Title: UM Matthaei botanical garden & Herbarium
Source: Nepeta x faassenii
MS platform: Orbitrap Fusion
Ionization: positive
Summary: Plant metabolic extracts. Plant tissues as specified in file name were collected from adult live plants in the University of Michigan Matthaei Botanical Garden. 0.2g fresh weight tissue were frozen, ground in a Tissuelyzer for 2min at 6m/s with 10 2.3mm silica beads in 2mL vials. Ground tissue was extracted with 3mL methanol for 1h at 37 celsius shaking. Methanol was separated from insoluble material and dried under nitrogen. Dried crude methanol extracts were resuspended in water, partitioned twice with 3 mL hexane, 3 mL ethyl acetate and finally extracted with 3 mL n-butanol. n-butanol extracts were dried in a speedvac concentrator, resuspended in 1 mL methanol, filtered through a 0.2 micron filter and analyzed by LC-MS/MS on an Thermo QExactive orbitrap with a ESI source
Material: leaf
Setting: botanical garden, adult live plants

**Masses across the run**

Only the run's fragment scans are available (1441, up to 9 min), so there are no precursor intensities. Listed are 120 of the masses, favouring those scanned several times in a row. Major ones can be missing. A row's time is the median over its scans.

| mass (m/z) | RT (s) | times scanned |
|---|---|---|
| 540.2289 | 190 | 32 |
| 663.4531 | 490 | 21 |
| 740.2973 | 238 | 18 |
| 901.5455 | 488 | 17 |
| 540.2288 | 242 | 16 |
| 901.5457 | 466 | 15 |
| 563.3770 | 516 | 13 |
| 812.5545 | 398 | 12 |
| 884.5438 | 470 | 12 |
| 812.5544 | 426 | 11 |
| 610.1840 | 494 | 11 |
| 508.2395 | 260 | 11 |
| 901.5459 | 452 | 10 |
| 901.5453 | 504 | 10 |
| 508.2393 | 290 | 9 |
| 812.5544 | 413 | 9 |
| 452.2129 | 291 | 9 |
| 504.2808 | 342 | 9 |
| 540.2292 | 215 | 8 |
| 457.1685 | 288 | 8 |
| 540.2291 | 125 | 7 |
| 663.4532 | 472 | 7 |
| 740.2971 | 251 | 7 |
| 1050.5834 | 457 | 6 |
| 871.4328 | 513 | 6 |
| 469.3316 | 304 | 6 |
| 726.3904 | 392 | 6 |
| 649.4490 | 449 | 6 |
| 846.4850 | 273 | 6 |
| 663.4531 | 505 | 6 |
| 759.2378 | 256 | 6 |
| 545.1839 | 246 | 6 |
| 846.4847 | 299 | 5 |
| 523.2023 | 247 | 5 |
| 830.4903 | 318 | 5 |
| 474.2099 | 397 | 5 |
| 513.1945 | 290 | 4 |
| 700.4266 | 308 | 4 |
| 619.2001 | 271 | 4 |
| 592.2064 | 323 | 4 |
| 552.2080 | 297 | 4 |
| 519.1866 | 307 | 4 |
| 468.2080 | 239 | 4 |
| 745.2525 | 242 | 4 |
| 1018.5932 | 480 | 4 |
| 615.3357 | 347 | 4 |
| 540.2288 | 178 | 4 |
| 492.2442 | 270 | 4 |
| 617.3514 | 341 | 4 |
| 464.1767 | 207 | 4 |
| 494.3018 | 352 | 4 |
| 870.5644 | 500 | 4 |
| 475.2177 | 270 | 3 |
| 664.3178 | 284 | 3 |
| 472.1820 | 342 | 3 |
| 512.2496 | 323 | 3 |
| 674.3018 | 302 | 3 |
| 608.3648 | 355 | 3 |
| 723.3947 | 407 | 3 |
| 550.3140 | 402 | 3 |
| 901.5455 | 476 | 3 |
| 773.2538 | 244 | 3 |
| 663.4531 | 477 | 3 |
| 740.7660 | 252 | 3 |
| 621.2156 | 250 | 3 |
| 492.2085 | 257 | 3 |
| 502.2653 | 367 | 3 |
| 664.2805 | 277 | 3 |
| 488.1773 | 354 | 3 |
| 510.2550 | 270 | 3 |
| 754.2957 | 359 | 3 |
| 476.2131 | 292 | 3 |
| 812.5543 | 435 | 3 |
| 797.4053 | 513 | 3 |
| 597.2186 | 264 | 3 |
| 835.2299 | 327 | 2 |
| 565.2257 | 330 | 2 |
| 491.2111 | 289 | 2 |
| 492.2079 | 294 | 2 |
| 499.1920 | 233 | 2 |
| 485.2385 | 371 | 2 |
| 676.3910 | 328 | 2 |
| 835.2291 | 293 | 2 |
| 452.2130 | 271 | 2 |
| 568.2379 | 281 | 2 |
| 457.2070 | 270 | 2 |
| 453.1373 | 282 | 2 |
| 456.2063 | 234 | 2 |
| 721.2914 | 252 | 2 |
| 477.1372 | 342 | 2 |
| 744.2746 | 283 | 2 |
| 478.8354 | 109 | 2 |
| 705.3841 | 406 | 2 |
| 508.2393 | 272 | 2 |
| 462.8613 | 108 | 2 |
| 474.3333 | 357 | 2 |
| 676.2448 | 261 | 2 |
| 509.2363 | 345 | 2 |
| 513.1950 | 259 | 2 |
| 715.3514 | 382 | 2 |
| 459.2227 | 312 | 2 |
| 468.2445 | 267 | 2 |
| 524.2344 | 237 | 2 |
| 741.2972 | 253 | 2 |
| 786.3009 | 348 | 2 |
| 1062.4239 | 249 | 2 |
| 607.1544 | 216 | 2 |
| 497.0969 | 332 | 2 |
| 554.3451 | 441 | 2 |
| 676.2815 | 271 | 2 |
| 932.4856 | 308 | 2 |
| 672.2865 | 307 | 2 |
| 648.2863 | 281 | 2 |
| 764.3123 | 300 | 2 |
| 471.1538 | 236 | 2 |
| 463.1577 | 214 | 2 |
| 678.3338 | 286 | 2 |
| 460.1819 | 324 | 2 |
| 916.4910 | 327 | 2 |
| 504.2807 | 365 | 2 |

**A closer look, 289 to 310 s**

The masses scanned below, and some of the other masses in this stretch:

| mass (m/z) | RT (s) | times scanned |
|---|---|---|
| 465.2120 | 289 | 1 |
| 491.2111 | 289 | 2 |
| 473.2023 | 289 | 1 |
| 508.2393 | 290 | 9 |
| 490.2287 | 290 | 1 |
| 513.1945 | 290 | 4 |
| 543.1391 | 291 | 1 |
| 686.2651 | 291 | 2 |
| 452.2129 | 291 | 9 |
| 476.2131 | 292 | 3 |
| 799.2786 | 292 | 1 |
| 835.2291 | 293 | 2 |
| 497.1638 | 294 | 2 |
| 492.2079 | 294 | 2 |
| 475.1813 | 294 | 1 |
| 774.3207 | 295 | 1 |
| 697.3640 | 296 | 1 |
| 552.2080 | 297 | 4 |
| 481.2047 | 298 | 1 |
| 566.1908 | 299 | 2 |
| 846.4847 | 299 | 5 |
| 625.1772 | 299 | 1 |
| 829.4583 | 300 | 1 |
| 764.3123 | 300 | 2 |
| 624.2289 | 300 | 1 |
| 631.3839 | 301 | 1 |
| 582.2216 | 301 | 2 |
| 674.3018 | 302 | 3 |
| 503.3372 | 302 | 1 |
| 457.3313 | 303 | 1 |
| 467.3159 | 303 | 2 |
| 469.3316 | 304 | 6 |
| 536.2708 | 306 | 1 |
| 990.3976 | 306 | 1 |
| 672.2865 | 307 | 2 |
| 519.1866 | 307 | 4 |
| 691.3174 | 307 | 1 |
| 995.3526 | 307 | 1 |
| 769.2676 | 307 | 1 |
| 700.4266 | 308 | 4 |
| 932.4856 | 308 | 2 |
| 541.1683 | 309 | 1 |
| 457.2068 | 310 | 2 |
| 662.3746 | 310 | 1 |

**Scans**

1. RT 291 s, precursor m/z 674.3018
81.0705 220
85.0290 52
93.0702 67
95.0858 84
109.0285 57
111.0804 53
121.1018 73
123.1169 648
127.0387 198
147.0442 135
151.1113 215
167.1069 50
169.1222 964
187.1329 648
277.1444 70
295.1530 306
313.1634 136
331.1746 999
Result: Likely formula C31H44O15 ([M+NH4]+, ion C31H48NO15+). (p = 0.97).
Peak assignments: 331.1746 C16H27O7+; 313.1634 C16H25O6+; 295.1530 C16H23O5+; 277.1444 C16H21O4+; 187.1329 C10H19O3+; 169.1222 C10H17O2+; 167.1069 C10H15O2+; 151.1113 C10H15O+; 147.0442 C9H7O2+; 127.0387 C6H7O3+; 123.1169 C9H15+; 121.1018 C9H13+; 111.0804 C7H11O+; 109.0285 C6H5O2+; 95.0858 C7H11+; 93.0702 C7H9+; 85.0290 C4H5O2+; 81.0705 C6H9+

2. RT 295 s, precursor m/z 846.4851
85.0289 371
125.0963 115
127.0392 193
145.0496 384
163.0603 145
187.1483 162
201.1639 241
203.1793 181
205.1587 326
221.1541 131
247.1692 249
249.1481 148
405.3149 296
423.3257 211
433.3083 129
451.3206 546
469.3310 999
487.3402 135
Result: Likely formula C42H68O16 ([M+NH4]+, ion C42H72NO16+). (p = 0.99). Class: Prenol lipids.
Peak assignments: 487.3402 C30H47O5+; 469.3310 C30H45O4+; 451.3206 C30H43O3+; 433.3083 C30H41O2+; 423.3257 C29H43O2+; 405.3149 C29H41O+; 249.1481 C15H21O3+; 247.1692 C16H23O2+; 221.1541 C14H21O2+; 205.1587 C14H21O+; 203.1793 C15H23+; 201.1639 C15H21+; 187.1483 C14H19+; 163.0603 C6H11O5+; 145.0496 C6H9O4+; 127.0392 C6H7O3+; 125.0963 C8H13O+; 85.0289 C4H5O2+

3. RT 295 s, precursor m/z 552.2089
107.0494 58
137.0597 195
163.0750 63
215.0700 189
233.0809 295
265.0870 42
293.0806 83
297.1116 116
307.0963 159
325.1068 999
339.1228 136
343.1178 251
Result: Likely formula C26H30O12 ([M+NH4]+, ion C26H34NO12+). (p = 0.93).
Structure candidates for C26H30O12 [M+NH4]+, most likely first: COc1cc(C2Oc3c(OC)cc(C=CC(=O)OC4OC(CO)C(O)C(O)C4O)cc3C2CO)ccc1O (in silico) 0.06; Aegineoside, COc1cc(C2Oc3c(OC)cc(C=CC(=O)O)cc3C2CO)ccc1OC1OC(CO)C(O)C(O)C1O 0.04; none of these 0.90
Peak assignments: 343.1178 C19H19O6+; 339.1228 C20H19O5+; 325.1068 C19H17O5+; 297.1116 C18H17O4+; 293.0806 C18H13O4+; 265.0870 C17H13O3+; 233.0809 C13H13O4+; 215.0700 C13H11O3+; 163.0750 C10H11O2+; 137.0597 C8H9O2+; 107.0494 C7H7O+

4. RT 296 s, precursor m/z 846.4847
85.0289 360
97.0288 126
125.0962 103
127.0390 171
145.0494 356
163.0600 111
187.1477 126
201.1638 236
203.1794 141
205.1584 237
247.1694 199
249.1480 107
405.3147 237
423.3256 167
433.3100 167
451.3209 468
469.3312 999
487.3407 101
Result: Likely formula C42H68O16 ([M+NH4]+, ion C42H72NO16+). (p = 0.99). Class: Prenol lipids.
Peak assignments: 487.3407 C30H47O5+; 469.3312 C30H45O4+; 451.3209 C30H43O3+; 433.3100 C30H41O2+; 423.3256 C29H43O2+; 405.3147 C29H41O+; 249.1480 C15H21O3+; 247.1694 C16H23O2+; 205.1584 C14H21O+; 203.1794 C15H23+; 201.1638 C15H21+; 187.1477 C14H19+; 163.0600 C6H11O5+; 145.0494 C6H9O4+; 127.0390 C6H7O3+; 125.0962 C8H13O+; 97.0288 C5H5O2+; 85.0289 C4H5O2+

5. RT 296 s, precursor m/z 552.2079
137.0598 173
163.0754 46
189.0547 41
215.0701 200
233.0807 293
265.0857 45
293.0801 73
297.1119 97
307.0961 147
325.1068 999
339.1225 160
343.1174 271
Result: Likely formula C26H30O12 ([M+NH4]+, ion C26H34NO12+). (p = 0.99).
Peak assignments: 343.1174 C19H19O6+; 339.1225 C20H19O5+; 325.1068 C19H17O5+; 297.1119 C18H17O4+; 293.0801 C18H13O4+; 265.0857 C17H13O3+; 233.0807 C13H13O4+; 215.0701 C13H11O3+; 189.0547 C11H9O3+; 163.0754 C10H11O2+; 137.0598 C8H9O2+

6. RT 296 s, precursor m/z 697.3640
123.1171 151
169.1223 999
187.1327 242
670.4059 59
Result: Likely formula C32H56O16 ([M+H]+, ion C32H57O16+). (p = 0.77). Class: Fatty Acyls.
Peak assignments: 187.1327 C10H19O3+; 169.1223 C10H17O2+; 123.1171 C9H15+

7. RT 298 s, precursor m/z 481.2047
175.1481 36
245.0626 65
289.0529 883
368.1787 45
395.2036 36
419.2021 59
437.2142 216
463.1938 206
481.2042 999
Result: Likely formula C22H34O10 ([M+Na]+, ion C22H34NaO10+). (p = 0.99).
Structure candidates for C22H34O10 [M+Na]+, most likely first: CC1=CC(O)CC(C)(C)C1C=CC(C)OC1OC(COC(=O)CC(=O)O)C(O)C(O)C1O (in silico) 0.10; CC1=C(C=CC(C)O)C(C)(C)CC(OC2OC(COC(=O)CC(=O)O)C(O)C(O)C2O)C1 (in silico) 0.04; none of these 0.86
Peak assignments: 481.2042 C22H34NaO10+ precursor; 463.1938 C22H32NaO9+; 437.2142 C21H34NaO8+; 395.2036 C19H32NaO7+; 289.0529 C9H14NaO9+; 245.0626 C8H14NaO7+; 175.1481 C13H19+

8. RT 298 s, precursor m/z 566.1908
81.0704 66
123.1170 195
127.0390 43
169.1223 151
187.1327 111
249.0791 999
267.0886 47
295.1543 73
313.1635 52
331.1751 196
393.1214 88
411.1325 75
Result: Small ions: 123.1170 C9H15+, 81.0704 C6H9+. Formula candidates: C23H36NO13S+, score 0.08.

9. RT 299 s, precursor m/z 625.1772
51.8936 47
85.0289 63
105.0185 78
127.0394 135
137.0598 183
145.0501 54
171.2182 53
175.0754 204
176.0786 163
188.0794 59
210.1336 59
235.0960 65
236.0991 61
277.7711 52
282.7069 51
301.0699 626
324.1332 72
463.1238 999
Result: Ion formula C28H33O16+; adduct and structure open. (p = 1.00).
Peak assignments: 463.1238 C22H23O11+; 301.0699 C16H13O6+; 235.0960 C13H15O4+; 175.0754 C11H11O2+; 145.0501 C6H9O4+; 137.0598 C8H9O2+; 127.0394 C6H7O3+; 105.0185 C3H5O4+; 85.0289 C4H5O2+

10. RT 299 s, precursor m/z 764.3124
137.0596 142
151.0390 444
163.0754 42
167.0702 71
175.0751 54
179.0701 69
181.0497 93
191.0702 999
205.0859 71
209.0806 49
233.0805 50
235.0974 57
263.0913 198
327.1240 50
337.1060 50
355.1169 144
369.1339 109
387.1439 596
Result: [M+NH4]+ of C37H46O16; a weak lead is COc1cc(C2OC(c3cc(OC)c(OC(CO)C(O)c4ccc(OC5OC(CO)C(O)C(O)C5O)c(OC)c4)c(OC)c3)C3COCC23)ccc1O or something close to it. (p = 0.52). Class: Lignan glycosides.
Peak assignments: 387.1439 C21H23O7+; 369.1339 C21H21O6+; 355.1169 C20H19O6+; 337.1060 C20H17O5+; 327.1240 C19H19O5+; 263.0913 C14H15O5+; 235.0974 C13H15O4+; 233.0805 C13H13O4+; 209.0806 C11H13O4+; 205.0859 C12H13O3+; 191.0702 C11H11O3+; 181.0497 C9H9O4+; 179.0701 C10H11O3+; 175.0751 C11H11O2+; 167.0702 C9H11O3+; 163.0754 C10H11O2+; 151.0390 C8H7O3+; 137.0596 C8H9O2+

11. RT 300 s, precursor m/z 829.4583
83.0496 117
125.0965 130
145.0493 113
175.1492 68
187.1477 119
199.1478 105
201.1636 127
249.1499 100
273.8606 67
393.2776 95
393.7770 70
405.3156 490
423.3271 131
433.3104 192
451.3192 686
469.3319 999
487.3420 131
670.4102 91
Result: Comes out with scan 2, and together they fit one molecule, C42H68O16, as [M+NH4]+ there and [M+H]+ here. [M+H]+ of C42H68O16; a weak lead is CC1(C)CCC2(C(=O)OC3OC(CO)C(O)C(O)C3O)CCC3(C)C(=CCC4C5(C)CC(O)C(OC6OC(CO)C(O)C(O)C6O)C(C)(CO)C5CCC43C)C2C1O or something close to it. (p = 0.52).
Peak assignments: 487.3420 C30H47O5+; 469.3319 C30H45O4+; 451.3192 C30H43O3+; 433.3104 C30H41O2+; 423.3271 C29H43O2+; 405.3156 C29H41O+; 393.2776 C27H37O2+; 249.1499 C15H21O3+; 201.1636 C15H21+; 199.1478 C15H19+; 187.1477 C14H19+; 175.1492 C13H19+; 145.0493 C6H9O4+; 125.0965 C8H13O+; 83.0496 C5H7O+

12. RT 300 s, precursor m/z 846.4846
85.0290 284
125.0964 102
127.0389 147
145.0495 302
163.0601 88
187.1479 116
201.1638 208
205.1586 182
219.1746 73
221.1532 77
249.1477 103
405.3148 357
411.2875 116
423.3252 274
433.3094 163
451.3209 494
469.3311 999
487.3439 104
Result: Appears at about the same time as scan 11, and the two masses fit one molecule, C42H68O16, as [M+H]+ there and [M+NH4]+ here. So this ion is probably C42H72NO16+.
Peak assignments: 487.3439 C30H47O5+; 469.3311 C30H45O4+; 451.3209 C30H43O3+; 433.3094 C30H41O2+; 423.3252 C29H43O2+; 405.3148 C29H41O+; 249.1477 C15H21O3+; 221.1532 C14H21O2+; 219.1746 C15H23O+; 205.1586 C14H21O+; 201.1638 C15H21+; 187.1479 C14H19+; 163.0601 C6H11O5+; 145.0495 C6H9O4+; 127.0389 C6H7O3+; 125.0964 C8H13O+; 85.0290 C4H5O2+

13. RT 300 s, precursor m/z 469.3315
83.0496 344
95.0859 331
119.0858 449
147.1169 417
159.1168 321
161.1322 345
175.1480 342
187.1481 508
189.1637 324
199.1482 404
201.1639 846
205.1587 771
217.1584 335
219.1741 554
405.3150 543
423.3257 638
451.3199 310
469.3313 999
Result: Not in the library, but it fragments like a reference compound (C=C(C)C1CCC2(C(=O)O)CCC3(C)C(CCC4C5(C)CCC(=O)C(C)(C)C5C(O)CC43C)C12) offset by -2.0157 = -H2. That gives C30H44O4 ([M+H]+). Suggests two fewer hydrogens (one more ring or double bond). The scaffold is a hypothesis.
Peak assignments: 469.3313 C30H45O4+ precursor; 451.3199 C30H43O3+; 405.3150 C29H41O+; 219.1741 C15H23O+; 217.1584 C15H21O+; 205.1587 C14H21O+; 201.1639 C15H21+; 199.1482 C15H19+; 189.1637 C14H21+; 187.1481 C14H19+; 175.1480 C13H19+; 161.1322 C12H17+; 159.1168 C12H15+; 147.1169 C11H15+; 119.0858 C9H11+; 95.0859 C7H11+

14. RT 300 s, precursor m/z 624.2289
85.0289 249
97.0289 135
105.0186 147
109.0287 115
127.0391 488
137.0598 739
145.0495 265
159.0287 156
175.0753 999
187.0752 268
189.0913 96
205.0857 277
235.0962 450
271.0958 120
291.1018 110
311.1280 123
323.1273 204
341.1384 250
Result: Likely formula C29H34O14 ([M+NH4]+, ion C29H38NO14+). (p = 1.00). Class: Lignan glycosides.
Structure candidates for C29H34O14 [M+NH4]+, most likely first: COc1cc(C2OCC3C(c4ccc(OC5OC(COC(=O)CC(=O)O)C(O)C(O)C5O)c(OC)c4)OCC23)ccc1O (in silico) 0.15; none of these 0.85
Peak assignments: 341.1384 C20H21O5+; 323.1273 C20H19O4+; 311.1280 C19H19O4+; 291.1018 C19H15O3+; 271.0958 C16H15O4+; 235.0962 C13H15O4+; 205.0857 C12H13O3+; 189.0913 C12H13O2+; 187.0752 C12H11O2+; 175.0753 C11H11O2+; 159.0287 C6H7O5+; 145.0495 C6H9O4+; 137.0598 C8H9O2+; 127.0391 C6H7O3+; 109.0287 C6H5O2+; 105.0186 C3H5O4+; 97.0289 C5H5O2+; 85.0289 C4H5O2+

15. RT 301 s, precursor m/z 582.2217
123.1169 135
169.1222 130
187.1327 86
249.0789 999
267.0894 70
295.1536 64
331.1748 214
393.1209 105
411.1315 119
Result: Small ions: 123.1169 C9H15+. Formula candidates: C24H40NO13S+, score 0.10.

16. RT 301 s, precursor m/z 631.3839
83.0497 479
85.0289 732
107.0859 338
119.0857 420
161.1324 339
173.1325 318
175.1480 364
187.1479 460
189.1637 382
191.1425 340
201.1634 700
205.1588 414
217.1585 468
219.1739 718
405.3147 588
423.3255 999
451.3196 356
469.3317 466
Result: Likely formula C36H54O9 ([M+H]+, ion C36H55O9+). (p = 0.75). Class: Prenol lipids.
Peak assignments: 469.3317 C30H45O4+; 451.3196 C30H43O3+; 423.3255 C29H43O2+; 405.3147 C29H41O+; 219.1739 C15H23O+; 217.1585 C15H21O+; 205.1588 C14H21O+; 201.1634 C15H21+; 191.1425 C13H19O+; 189.1637 C14H21+; 187.1479 C14H19+; 175.1480 C13H19+; 173.1325 C13H17+; 161.1324 C12H17+; 119.0857 C9H11+; 107.0859 C8H11+; 85.0289 C4H5O2+; 83.0497 C5H7O+

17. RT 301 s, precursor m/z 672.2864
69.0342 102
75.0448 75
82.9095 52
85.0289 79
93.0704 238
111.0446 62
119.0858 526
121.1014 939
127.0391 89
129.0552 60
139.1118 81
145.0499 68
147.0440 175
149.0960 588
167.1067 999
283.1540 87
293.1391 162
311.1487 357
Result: Likely formula C31H42O15 ([M+NH4]+, ion C31H46NO15+). (p = 0.96).
Peak assignments: 311.1487 C16H23O6+; 293.1391 C16H21O5+; 283.1540 C15H23O5+; 167.1067 C10H15O2+; 149.0960 C10H13O+; 147.0440 C9H7O2+; 145.0499 C6H9O4+; 139.1118 C9H15O+; 129.0552 C6H9O3+; 127.0391 C6H7O3+; 121.1014 C9H13+; 119.0858 C9H11+; 111.0446 C6H7O2+; 93.0704 C7H9+; 85.0289 C4H5O2+; 75.0448 C3H7O2+; 69.0342 C4H5O+

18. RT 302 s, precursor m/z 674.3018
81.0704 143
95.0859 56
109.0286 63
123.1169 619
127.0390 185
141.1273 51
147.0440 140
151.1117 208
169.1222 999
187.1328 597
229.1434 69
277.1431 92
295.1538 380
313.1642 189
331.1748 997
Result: Likely formula C31H44O15 ([M+NH4]+, ion C31H48NO15+). (p = 0.97).
Peak assignments: 331.1748 C16H27O7+; 313.1642 C16H25O6+; 295.1538 C16H23O5+; 277.1431 C16H21O4+; 229.1434 C12H21O4+; 187.1328 C10H19O3+; 169.1222 C10H17O2+; 151.1117 C10H15O+; 147.0440 C9H7O2+; 141.1273 C9H17O+; 127.0390 C6H7O3+; 123.1169 C9H15+; 109.0286 C6H5O2+; 95.0859 C7H11+; 81.0704 C6H9+

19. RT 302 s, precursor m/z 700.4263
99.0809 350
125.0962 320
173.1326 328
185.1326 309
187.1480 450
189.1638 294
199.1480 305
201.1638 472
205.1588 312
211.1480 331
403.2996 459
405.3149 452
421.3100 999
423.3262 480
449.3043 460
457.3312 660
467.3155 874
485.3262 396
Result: Ion formula C36H62NO12+; adduct and structure open. (p = 1.00). Class: Prenol lipids.
Peak assignments: 457.3312 C29H45O4+; 211.1480 C16H19+; 205.1588 C14H21O+; 201.1638 C15H21+; 199.1480 C15H19+; 189.1638 C14H21+; 187.1480 C14H19+; 185.1326 C14H17+; 173.1326 C13H17+; 125.0962 C8H13O+; 99.0809 C6H11O+

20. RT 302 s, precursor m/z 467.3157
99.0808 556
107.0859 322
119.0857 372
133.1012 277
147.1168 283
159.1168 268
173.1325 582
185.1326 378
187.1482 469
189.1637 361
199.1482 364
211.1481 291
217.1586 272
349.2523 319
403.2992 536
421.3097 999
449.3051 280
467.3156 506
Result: Ion formula C30H43O4+; adduct and structure open. (p = 1.00).
Peak assignments: 467.3156 C30H43O4+ precursor; 449.3051 C30H41O3+; 421.3097 C29H41O2+; 403.2992 C29H39O+; 349.2523 C25H33O+; 217.1586 C15H21O+; 211.1481 C16H19+; 199.1482 C15H19+; 189.1637 C14H21+; 187.1482 C14H19+; 185.1326 C14H17+; 173.1325 C13H17+; 159.1168 C12H15+; 147.1168 C11H15+; 133.1012 C10H13+; 119.0857 C9H11+; 107.0859 C8H11+; 99.0808 C6H11O+

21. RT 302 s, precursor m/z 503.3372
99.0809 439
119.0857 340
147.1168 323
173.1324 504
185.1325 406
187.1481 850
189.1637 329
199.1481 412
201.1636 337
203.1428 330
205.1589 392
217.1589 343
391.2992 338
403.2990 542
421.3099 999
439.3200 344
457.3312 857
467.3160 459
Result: Level 3: related to the [M+H]+ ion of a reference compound, CC1CCC2(C(=O)O)CCC3(C)C(=CCC4C5(C)C(O)C(O)C(O)C(C)(C)C5CCC43C)C2C1(C)O, with -H2 (-2.0157 Da). Likely C30H46O6, observed as [M+H]+. Treat the relationship as a lead only.
Peak assignments: 467.3160 C30H43O4+; 439.3200 C29H43O3+; 421.3099 C29H41O2+; 403.2990 C29H39O+; 217.1589 C15H21O+; 205.1589 C14H21O+; 203.1428 C14H19O+; 201.1636 C15H21+; 199.1481 C15H19+; 189.1637 C14H21+; 187.1481 C14H19+; 185.1325 C14H17+; 173.1324 C13H17+; 147.1168 C11H15+; 119.0857 C9H11+; 99.0809 C6H11O+

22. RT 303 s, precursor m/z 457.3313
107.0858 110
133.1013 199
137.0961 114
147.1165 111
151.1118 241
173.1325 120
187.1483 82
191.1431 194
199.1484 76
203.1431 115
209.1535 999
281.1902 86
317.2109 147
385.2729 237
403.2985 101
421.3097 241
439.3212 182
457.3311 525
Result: Ion formula C29H45O4+; adduct and structure open. (p = 1.00).
Peak assignments: 457.3311 C29H45O4+ precursor; 439.3212 C29H43O3+; 421.3097 C29H41O2+; 403.2985 C29H39O+; 385.2729 C25H37O3+; 317.2109 C20H29O3+; 281.1902 C20H25O+; 209.1535 C13H21O2+; 203.1431 C14H19O+; 199.1484 C15H19+; 191.1431 C13H19O+; 187.1483 C14H19+; 173.1325 C13H17+; 151.1118 C10H15O+; 147.1165 C11H15+; 137.0961 C9H13O+; 133.1013 C10H13+; 107.0858 C8H11+

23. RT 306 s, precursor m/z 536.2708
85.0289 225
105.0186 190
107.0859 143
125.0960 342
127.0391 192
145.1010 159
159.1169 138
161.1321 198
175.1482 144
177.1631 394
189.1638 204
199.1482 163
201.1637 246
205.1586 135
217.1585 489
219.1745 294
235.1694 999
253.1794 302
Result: Tentative composition C24H42NO12+. (p = 0.84).
Peak assignments: 253.1794 C15H25O3+; 235.1694 C15H23O2+; 219.1745 C15H23O+; 217.1585 C15H21O+; 205.1586 C14H21O+; 201.1637 C15H21+; 199.1482 C15H19+; 189.1638 C14H21+; 177.1631 C13H21+; 175.1482 C13H19+; 161.1321 C12H17+; 159.1169 C12H15+; 145.1010 C11H13+; 127.0391 C6H7O3+; 125.0960 C8H13O+; 107.0859 C8H11+; 105.0186 C3H5O4+; 85.0289 C4H5O2+

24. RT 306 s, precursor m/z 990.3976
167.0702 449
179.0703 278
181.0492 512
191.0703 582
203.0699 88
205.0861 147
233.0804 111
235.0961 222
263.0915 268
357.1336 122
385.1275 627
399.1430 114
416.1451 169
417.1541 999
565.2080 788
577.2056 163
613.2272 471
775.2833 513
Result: Likely formula C48H60O21 ([M+NH4]+, ion C48H64NO21+). (p = 0.94). Class: Lignan glycosides.
Peak assignments: 775.2833 C38H47O17+; 613.2272 C32H37O12+; 577.2056 C32H33O10+; 565.2080 C31H33O10+; 417.1541 C22H25O8+; 416.1451 C32H18N+; 399.1430 C22H23O7+; 385.1275 C21H21O7+; 357.1336 C20H21O6+; 263.0915 C14H15O5+; 235.0961 C13H15O4+; 233.0804 C13H13O4+; 205.0861 C12H13O3+; 203.0699 C12H11O3+; 191.0703 C11H11O3+; 181.0492 C9H9O4+; 179.0703 C10H11O3+; 167.0702 C9H11O3+

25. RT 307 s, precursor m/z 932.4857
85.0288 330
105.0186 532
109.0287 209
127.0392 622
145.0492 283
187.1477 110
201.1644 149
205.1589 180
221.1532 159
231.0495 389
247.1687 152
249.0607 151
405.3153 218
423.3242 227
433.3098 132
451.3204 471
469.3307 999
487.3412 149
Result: Likely formula C45H70O19 ([M+NH4]+, ion C45H74NO19+). (p = 0.96).
Peak assignments: 487.3412 C30H47O5+; 469.3307 C30H45O4+; 451.3204 C30H43O3+; 433.3098 C30H41O2+; 423.3242 C29H43O2+; 405.3153 C29H41O+; 249.0607 C9H13O8+; 247.1687 C16H23O2+; 231.0495 C9H11O7+; 221.1532 C14H21O2+; 205.1589 C14H21O+; 201.1644 C15H21+; 187.1477 C14H19+; 145.0492 C6H9O4+; 127.0392 C6H7O3+; 109.0287 C6H5O2+; 105.0186 C3H5O4+; 85.0288 C4H5O2+

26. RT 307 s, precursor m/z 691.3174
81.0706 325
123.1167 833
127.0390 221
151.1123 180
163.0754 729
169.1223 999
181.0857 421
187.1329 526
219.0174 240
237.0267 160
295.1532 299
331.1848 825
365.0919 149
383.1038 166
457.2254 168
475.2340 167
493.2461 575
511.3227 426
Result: Tentative composition C32H51O16+. Another ion of the same compound would help confirm this. (p = 0.65).
Peak assignments: 493.2461 C26H37O9+; 383.1038 C10H23O15+; 365.0919 C10H21O14+; 295.1532 C16H23O5+; 187.1329 C10H19O3+; 181.0857 C10H13O3+; 169.1223 C10H17O2+; 163.0754 C10H11O2+; 151.1123 C10H15O+; 127.0390 C6H7O3+; 123.1167 C9H15+; 81.0706 C6H9+

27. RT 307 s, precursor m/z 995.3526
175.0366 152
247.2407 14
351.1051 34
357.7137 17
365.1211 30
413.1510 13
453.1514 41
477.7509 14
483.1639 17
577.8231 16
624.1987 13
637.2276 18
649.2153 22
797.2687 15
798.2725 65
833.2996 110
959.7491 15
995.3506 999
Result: Appears at about the same time as scan 24, and together they fit one molecule, C48H60O21, as [M+NH4]+ there and [M+Na]+ here. The ion is then C48H60NaO21+.
Structure candidates for C48H60O21 [M+Na]+, most likely first: COc1cc(C(O)C(CO)Oc2c(OC)cc(C3OCC4C(c5cc(OC)c(OC(CO)C(O)c6ccc(OC7OC(CO)C(O)C(O)C7O)c(OC)c6)c(OC)c5)OCC34)cc2OC)ccc1O (in silico) 0.08; COc1cc(C(O)C(CO)Oc2c(OC)cc(C3CC4OC(c5cc(OC)c(OC(CO)C(O)c6ccc(OC7OC(CO)C(O)C(O)C7O)c(OC)c6)c(OC)c5)CC4O3)cc2OC)ccc1O (in silico) 0.06; none of these 0.86
Peak assignments: 995.3506 C48H60NaO21+ precursor; 833.2996 C42H50NaO16+; 797.2687 C40H45O17+; 453.1514 C23H26NaO8+; 413.1510 C28H22NaO2+; 365.1211 C16H22NaO8+; 351.1051 C15H20NaO8+; 175.0366 C8H8NaO3+

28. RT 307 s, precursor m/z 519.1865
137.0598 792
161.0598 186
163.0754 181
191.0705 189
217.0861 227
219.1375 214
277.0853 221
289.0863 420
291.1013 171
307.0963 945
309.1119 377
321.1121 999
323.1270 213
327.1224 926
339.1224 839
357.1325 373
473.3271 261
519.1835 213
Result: Ion formula C26H31O11+; adduct and structure open. (p = 0.98).
Peak assignments: 519.1835 C26H31O11+ precursor; 357.1325 C20H21O6+; 339.1224 C20H19O5+; 327.1224 C19H19O5+; 323.1270 C20H19O4+; 321.1121 C20H17O4+; 309.1119 C19H17O4+; 307.0963 C19H15O4+; 291.1013 C19H15O3+; 277.0853 C18H13O3+; 219.1375 C14H19O2+; 217.0861 C13H13O3+; 191.0705 C11H11O3+; 163.0754 C10H11O2+; 161.0598 C10H9O2+; 137.0598 C8H9O2+

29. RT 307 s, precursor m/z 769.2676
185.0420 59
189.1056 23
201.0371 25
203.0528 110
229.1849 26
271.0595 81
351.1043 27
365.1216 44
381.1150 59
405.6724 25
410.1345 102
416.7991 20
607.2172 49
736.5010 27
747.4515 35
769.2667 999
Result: Tentative composition C37H46NaO16+. (p = 0.83).
Peak assignments: 769.2667 C37H46NaO16+ precursor; 381.1150 C16H22NaO9+; 351.1043 C15H20NaO8+; 271.0595 C15H11O5+; 203.0528 C6H12NaO6+; 201.0371 C6H10NaO6+; 185.0420 C6H10NaO5+

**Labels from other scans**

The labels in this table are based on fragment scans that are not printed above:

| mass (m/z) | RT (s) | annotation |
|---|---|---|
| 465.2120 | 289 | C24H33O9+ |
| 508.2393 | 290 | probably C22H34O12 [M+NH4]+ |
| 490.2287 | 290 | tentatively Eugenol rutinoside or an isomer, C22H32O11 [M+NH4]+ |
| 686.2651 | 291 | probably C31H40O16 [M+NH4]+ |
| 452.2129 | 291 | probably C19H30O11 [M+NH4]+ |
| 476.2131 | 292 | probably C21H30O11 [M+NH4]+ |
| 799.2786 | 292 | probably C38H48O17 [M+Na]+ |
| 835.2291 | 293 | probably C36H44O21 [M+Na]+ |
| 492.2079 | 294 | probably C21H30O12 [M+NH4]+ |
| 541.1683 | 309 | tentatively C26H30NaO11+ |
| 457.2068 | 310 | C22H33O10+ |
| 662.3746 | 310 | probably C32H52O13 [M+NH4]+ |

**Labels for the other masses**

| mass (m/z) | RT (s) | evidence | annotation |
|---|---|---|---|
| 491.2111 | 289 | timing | probably [M+H]+ of the molecule that gives 508.2393 (C22H34O12) |
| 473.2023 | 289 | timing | probably [M+H-H2O]+ of the molecule that gives 508.2393 (C22H34O12) |
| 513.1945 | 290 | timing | probably [M+Na]+ of the molecule that gives 508.2393 (C22H34O12) |
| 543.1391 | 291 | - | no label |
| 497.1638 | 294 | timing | probably [M+Na]+ of the molecule that gives 492.2079 (C21H30O12) |
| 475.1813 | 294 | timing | probably [M+H]+ of the molecule that gives 492.2079 (C21H30O12) |
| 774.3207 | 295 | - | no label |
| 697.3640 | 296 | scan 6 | probably C32H56O16 [M+H]+ |
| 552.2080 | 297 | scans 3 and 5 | probably C26H30O12 [M+NH4]+ |
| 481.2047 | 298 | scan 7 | probably C22H34O10 [M+Na]+ |
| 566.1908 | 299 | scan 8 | no label |
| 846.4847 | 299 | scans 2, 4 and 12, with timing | probably [M+NH4]+ of the molecule that gives 829.4583 (C42H68O16) |
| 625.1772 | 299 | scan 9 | C28H33O16+ |
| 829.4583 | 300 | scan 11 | tentatively CC1(C)CCC2(C(=O)OC3OC(CO)C(O)C(O)C3O)CCC3(C)C(=CCC4C5(C)CC(O)C(OC6OC(CO)C(O)C(O)C6O)C(C)(CO)C5CCC43C)C2C1O or an isomer, C42H68O16 [M+H]+ |
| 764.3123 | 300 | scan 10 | tentatively COc1cc(C2OC(c3cc(OC)c(OC(CO)C(O)c4ccc(OC5OC(CO)C(O)C(O)C5O)c(OC)c4)c(OC)c3)C3COCC23)ccc1O or an isomer, C37H46O16 [M+NH4]+ |
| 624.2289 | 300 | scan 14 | probably C29H34O14 [M+NH4]+ |
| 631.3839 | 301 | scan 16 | probably C36H54O9 [M+H]+ |
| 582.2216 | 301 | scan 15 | no label |
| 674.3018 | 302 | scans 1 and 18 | probably C31H44O15 [M+NH4]+ |
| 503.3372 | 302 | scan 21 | probably C30H46O6 [M+H]+ |
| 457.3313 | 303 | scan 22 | C29H45O4+ |
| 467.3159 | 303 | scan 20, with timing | probably [M+H-2H2O]+ of the molecule that gives 503.3372 (C30H46O6) |
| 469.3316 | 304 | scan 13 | probably C30H44O4 [M+H]+ |
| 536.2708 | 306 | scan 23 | tentatively C24H42NO12+ |
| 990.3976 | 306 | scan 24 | probably C48H60O21 [M+NH4]+ |
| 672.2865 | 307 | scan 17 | probably C31H42O15 [M+NH4]+ |
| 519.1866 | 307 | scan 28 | C26H31O11+ |
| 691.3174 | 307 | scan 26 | tentatively C32H51O16+ |
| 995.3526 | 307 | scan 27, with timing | probably [M+Na]+ of the molecule that gives 990.3976 (C48H60O21) |
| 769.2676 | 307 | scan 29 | tentatively C37H46NaO16+ |
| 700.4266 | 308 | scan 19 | C36H62NO12+ |
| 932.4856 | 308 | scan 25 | probably C45H70O19 [M+NH4]+ |

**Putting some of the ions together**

- At 290 s, 4 masses probably come from one molecule, C22H34O12: 508.2393 [M+NH4]+, 491.2111 [M+H]+, 513.1945 [M+Na]+ and 473.2023 [M+H-H2O]+.
- At 294 s, 3 masses probably come from one molecule, C21H30O12: 492.2079 [M+NH4]+, 475.1813 [M+H]+ and 497.1638 [M+Na]+.
- At 300 s, 2 masses probably come from one molecule, tentatively CC1(C)CCC2(C(=O)OC3OC(CO)C(O)C(O)C3O)CCC3(C)C(=CCC4C5(C)CC(O)C(OC6OC(CO)C(O)C(O)C6O)C(C)(CO)C5CCC43C)C2C1O or an isomer (C42H68O16): 829.4583 [M+H]+ and 846.4847 [M+NH4]+.
- At 302 s, 2 masses probably come from one molecule, C30H46O6: 503.3372 [M+H]+ and 467.3159 [M+H-2H2O]+.
- At 306 s, 2 masses probably come from one molecule, C48H60O21: 990.3976 [M+NH4]+ and 995.3526 [M+Na]+.